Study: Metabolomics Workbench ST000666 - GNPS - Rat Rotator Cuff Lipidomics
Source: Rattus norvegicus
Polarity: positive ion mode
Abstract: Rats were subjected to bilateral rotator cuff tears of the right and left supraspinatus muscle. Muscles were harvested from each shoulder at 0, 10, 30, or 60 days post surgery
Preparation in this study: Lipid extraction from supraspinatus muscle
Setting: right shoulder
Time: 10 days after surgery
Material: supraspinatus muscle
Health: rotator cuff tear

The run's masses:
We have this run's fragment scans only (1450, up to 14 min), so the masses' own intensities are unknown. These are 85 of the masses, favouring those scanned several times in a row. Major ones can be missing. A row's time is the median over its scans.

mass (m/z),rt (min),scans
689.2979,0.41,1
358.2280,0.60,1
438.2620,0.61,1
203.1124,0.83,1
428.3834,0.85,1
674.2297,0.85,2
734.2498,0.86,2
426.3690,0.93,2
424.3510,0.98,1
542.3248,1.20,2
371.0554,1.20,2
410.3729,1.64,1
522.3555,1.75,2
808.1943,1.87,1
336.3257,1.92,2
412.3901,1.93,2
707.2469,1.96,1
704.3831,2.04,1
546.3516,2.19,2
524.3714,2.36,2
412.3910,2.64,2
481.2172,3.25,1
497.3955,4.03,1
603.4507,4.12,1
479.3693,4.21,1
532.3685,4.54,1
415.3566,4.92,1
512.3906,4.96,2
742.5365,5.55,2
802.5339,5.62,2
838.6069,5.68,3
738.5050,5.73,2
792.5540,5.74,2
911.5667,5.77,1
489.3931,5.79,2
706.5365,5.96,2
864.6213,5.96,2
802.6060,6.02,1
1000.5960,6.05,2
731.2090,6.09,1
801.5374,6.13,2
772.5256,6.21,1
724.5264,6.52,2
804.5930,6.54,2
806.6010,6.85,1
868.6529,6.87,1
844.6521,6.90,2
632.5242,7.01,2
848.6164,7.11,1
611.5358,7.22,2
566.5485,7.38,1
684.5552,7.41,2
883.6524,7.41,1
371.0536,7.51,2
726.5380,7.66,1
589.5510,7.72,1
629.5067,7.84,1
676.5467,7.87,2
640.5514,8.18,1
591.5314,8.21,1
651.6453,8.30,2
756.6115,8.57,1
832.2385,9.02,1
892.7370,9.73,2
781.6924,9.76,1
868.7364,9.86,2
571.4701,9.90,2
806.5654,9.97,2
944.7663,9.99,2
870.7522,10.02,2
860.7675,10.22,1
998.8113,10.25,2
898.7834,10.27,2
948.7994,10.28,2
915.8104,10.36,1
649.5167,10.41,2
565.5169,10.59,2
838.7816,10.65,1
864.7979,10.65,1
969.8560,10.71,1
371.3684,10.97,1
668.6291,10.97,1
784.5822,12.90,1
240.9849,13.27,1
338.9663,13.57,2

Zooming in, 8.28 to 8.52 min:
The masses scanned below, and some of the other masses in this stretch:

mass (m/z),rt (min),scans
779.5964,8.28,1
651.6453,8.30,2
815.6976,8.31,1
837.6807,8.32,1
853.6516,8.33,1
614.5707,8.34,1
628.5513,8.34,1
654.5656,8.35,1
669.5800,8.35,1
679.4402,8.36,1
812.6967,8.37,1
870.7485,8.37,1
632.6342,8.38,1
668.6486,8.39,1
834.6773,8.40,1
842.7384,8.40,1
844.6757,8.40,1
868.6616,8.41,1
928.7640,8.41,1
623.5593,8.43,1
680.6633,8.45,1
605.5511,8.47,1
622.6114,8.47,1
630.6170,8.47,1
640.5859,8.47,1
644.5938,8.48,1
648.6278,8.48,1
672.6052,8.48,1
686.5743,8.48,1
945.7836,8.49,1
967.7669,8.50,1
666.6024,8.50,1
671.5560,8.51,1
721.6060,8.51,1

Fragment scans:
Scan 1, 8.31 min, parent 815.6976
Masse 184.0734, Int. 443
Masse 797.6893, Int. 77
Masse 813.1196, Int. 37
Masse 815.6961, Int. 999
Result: sphingomyelin; SM 42:1;O2; C47H95N2O6P; [M+H]+.
Peaks:
- 815.6961 = C47H96N2O6P+ (precursor)
- 797.6893 = C47H94N2O5P+
- 184.0734 = C5H15NO4P+

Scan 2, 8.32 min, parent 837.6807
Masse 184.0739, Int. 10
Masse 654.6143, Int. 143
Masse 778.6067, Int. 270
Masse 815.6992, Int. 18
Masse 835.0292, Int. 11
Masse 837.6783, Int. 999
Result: Appears at about the same time as scan 1, and together they fit one molecule, C47H95N2O6P, as [M+H]+ there and [M+Na]+ here. That would make the ion C47H95N2NaO6P+.
Peaks:
- 837.6783 = C47H95N2NaO6P+ (precursor)
- 778.6067 = C44H86NNaO6P+

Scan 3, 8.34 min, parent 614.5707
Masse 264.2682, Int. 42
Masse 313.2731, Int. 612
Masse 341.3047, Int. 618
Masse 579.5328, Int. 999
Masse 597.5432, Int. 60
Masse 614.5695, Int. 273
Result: Fragments are those of a diacylglycerol. Mass fits DG 16:0_18:0, C37H72O5, as [M+NH4]+. The spectrum gives chain length, not branching or attachment site.
Peaks:
- 614.5695 = C37H76NO5+ (precursor)
- 597.5432 = C37H73O5+
- 579.5328 = C37H71O4+
- 341.3047 = C21H41O3+
- 313.2731 = C19H37O3+
- 264.2682 = C18H34N+

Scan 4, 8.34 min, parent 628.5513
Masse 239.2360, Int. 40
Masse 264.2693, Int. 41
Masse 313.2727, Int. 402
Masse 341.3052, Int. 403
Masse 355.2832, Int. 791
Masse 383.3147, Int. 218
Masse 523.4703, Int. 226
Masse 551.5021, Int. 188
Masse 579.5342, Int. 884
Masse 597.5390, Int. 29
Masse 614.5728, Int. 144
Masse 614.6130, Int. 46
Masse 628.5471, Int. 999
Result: Ranked ion formulas (unconfirmed): C37H74NO6+, score 0.74. Under C37H74NO6+: assigned ions: 551.5021 C35H67O4+, 523.4703 C33H63O4+, 383.3147 C23H43O4+, 355.2832 C21H39O4+, 341.3052 C21H41O3+, 313.2727 C19H37O3+, 264.2693 C18H34N+, 239.2360 C16H31O+. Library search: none. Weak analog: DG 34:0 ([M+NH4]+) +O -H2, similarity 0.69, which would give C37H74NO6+.

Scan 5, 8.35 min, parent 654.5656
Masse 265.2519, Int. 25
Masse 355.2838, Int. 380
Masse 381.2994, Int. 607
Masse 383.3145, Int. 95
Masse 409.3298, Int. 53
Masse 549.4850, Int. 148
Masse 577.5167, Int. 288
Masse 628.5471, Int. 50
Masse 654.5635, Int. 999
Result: triacylglycerol; TG 36:1; C39H72O6; [M+NH4]+. Only the total of carbons and double bonds is known.
Peaks:
- 654.5635 = C39H76NO6+ (precursor)
- 577.5167 = C37H69O4+
- 549.4850 = C35H65O4+
- 409.3298 = C25H45O4+
- 383.3145 = C23H43O4+
- 381.2994 = C23H41O4+
- 355.2838 = C21H39O4+
- 265.2519 = C18H33O+

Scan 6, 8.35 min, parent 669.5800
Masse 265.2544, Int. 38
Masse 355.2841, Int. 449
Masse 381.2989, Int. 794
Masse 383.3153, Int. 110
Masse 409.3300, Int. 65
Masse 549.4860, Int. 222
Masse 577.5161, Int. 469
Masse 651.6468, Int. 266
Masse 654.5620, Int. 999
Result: Best ion formula, uncertain: C39H77N2O6+. This ion alone may not settle the call. (p = 0.72).
Peaks:
- 383.3153 = C23H43O4+
- 381.2989 = C23H41O4+
- 355.2841 = C21H39O4+

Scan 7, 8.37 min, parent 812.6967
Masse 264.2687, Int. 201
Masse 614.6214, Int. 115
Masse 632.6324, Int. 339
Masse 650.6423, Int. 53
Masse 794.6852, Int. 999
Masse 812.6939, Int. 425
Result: Ion formula C48H94NO8+; adduct and structure open. (p = 1.00).
Peaks:
- 812.6939 = C48H94NO8+ (precursor)
- 794.6852 = C48H92NO7+
- 650.6423 = C42H84NO3+
- 632.6324 = C42H82NO2+
- 614.6214 = C42H80NO+
- 264.2687 = C18H34N+

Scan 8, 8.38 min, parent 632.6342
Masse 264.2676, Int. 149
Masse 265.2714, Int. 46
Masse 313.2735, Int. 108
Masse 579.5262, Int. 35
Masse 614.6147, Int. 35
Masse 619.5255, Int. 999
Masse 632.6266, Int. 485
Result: Best ion formula, uncertain: C42H82NO2+. A better scan would help confirm this. Much of the strong signal is not assigned to this ion.

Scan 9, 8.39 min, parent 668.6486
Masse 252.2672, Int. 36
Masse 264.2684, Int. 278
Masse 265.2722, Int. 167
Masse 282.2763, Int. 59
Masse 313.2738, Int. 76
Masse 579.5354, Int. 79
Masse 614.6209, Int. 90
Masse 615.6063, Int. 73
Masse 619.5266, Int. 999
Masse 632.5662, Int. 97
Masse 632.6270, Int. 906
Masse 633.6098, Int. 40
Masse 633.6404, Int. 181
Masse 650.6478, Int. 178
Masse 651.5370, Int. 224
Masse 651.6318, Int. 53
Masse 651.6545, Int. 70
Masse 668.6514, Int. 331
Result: Likely inorganic or metal-containing ion. (p = 0.80)

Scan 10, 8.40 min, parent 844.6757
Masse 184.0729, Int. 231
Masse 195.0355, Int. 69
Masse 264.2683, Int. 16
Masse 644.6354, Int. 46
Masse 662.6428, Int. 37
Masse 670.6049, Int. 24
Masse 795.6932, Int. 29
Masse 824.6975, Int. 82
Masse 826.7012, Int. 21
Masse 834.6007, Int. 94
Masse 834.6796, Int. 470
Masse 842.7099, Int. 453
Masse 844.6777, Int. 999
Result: Best ion formula, uncertain: C48H95NO8P+.

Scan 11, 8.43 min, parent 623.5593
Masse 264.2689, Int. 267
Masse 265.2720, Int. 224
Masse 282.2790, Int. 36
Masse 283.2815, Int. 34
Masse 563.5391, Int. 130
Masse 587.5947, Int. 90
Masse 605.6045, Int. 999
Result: Best ion formula, uncertain: C39H75O5+. Much of the strong signal is not assigned to this ion.

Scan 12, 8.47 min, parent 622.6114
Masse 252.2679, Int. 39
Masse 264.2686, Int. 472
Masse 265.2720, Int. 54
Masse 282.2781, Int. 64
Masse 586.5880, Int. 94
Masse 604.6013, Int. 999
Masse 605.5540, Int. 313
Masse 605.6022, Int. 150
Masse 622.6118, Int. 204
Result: Fragments are those of a ceramide. Mass fits Cer 18:1;O2/22:0, C40H79NO3, as [M+H]+. Double-bond positions are not determined.
Peaks:
- 622.6118 = C40H80NO3+ (precursor)
- 604.6013 = C40H78NO2+
- 282.2781 = C18H36NO+
- 264.2686 = C18H34N+

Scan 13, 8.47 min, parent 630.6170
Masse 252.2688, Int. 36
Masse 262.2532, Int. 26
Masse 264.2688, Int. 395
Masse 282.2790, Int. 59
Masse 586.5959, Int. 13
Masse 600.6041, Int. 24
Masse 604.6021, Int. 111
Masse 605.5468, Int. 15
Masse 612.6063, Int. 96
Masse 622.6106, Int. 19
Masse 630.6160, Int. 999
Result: Ion formula C42H80NO2+; adduct and structure open. (p = 1.00). Likely class: Sphingolipids.
Peaks:
- 630.6160 = C42H80NO2+ (precursor)
- 612.6063 = C42H78NO+
- 604.6021 = C40H78NO2+
- 282.2790 = C18H36NO+
- 264.2688 = C18H34N+
- 262.2532 = C18H32N+
- 252.2688 = C17H34N+

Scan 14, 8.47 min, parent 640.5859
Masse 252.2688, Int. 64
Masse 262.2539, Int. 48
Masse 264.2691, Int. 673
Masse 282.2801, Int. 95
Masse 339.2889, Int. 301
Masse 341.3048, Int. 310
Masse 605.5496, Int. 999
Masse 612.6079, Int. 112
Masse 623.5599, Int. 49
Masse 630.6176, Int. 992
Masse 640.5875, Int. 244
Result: Ion formula C39H78NO5+; adduct and structure open. (p = 1.00). Likely class: Glycerolipids.
Peaks:
- 640.5875 = C39H78NO5+ (precursor)
- 623.5599 = C39H75O5+
- 605.5496 = C39H73O4+
- 341.3048 = C21H41O3+
- 339.2889 = C21H39O3+
- 282.2801 = C18H36NO+
- 264.2691 = C18H34N+
- 262.2539 = C18H32N+
- 252.2688 = C17H34N+

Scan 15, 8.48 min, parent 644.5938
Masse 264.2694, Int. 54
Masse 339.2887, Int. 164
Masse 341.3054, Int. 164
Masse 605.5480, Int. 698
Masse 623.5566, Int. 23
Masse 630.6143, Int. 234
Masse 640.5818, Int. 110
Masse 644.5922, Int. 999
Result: Elutes with scan 12, and the two masses fit one molecule, C40H79NO3, as [M+H]+ there and [M+Na]+ here. That would make the ion C40H79NNaO3+.

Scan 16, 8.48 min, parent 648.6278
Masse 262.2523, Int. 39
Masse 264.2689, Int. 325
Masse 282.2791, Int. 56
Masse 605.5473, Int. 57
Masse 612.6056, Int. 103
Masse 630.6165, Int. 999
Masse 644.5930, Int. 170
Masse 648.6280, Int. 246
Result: [M+H]+ of Cer 18:1;O2/24:1, C42H81NO3 (rule-based lipid annotation). Double-bond positions are not determined.
Peaks:
- 648.6280 = C42H82NO3+ (precursor)
- 630.6165 = C42H80NO2+
- 612.6056 = C42H78NO+
- 282.2791 = C18H36NO+
- 264.2689 = C18H34N+

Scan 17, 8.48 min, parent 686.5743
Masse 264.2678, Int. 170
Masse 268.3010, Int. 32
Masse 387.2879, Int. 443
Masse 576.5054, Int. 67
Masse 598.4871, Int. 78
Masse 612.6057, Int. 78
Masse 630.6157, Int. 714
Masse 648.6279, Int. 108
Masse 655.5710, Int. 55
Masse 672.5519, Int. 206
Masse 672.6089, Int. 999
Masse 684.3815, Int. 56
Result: Likely inorganic or metal-containing ion. (p = 0.65)

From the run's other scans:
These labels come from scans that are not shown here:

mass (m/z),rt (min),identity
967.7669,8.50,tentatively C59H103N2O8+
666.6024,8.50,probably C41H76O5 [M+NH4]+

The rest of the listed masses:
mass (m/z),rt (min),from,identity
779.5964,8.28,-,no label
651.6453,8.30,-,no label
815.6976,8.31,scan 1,"SM 42:1;O2, C47H95N2O6P [M+H]+"
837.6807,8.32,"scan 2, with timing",probably [M+Na]+ of the molecule that gives 815.6976 (SM 42:1;O2)
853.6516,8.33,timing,probably [M+K]+ of the molecule that gives 815.6976 (SM 42:1;O2)
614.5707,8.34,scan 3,"DG 16:0_18:0, C37H72O5 [M+NH4]+"
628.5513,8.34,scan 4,no label
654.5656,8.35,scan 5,"TG 36:1, C39H72O6 [M+NH4]+"
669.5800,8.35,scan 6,tentatively C39H77N2O6+
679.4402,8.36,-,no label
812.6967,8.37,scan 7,C48H94NO8+
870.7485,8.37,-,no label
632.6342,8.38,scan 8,tentatively C42H82NO2+ (the spectrum may be mixed)
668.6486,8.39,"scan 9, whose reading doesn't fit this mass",no label
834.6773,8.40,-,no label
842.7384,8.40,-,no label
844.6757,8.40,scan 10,tentatively C48H95NO8P+
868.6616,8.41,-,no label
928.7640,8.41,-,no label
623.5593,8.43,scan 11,tentatively C39H75O5+ (the spectrum may be mixed)
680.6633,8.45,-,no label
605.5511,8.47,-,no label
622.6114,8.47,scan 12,"Cer 18:1;O2/22:0, C40H79NO3 [M+H]+"
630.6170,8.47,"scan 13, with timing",probably [M+H-H2O]+ of the molecule that gives 648.6278 (Cer 18:1;O2/24:1)
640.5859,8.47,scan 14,C39H78NO5+
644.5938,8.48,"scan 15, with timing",probably [M+Na]+ of the molecule that gives 622.6114 (Cer 18:1;O2/22:0)
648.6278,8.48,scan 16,"Cer 18:1;O2/24:1, C42H81NO3 [M+H]+"
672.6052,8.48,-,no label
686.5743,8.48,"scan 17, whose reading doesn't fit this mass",no label
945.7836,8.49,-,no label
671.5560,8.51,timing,probably [M+Na]+ of the molecule that gives 666.6024 (C41H76O5)
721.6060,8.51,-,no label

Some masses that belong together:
- At 8.31 min, 3 masses probably come from one molecule, SM 42:1;O2 (C47H95N2O6P): 815.6976 [M+H]+, 837.6807 [M+Na]+ and 853.6516 [M+K]+.
- At 8.47 min, 2 masses probably come from one molecule, Cer 18:1;O2/22:0 (C40H79NO3): 622.6114 [M+H]+ and 644.5938 [M+Na]+.
- At 8.48 min, 2 masses probably come from one molecule, Cer 18:1;O2/24:1 (C42H81NO3): 648.6278 [M+H]+ and 630.6170 [M+H-H2O]+.
- At 8.50 min, 2 masses probably come from one molecule, C41H76O5: 666.6024 [M+NH4]+ and 671.5560 [M+Na]+.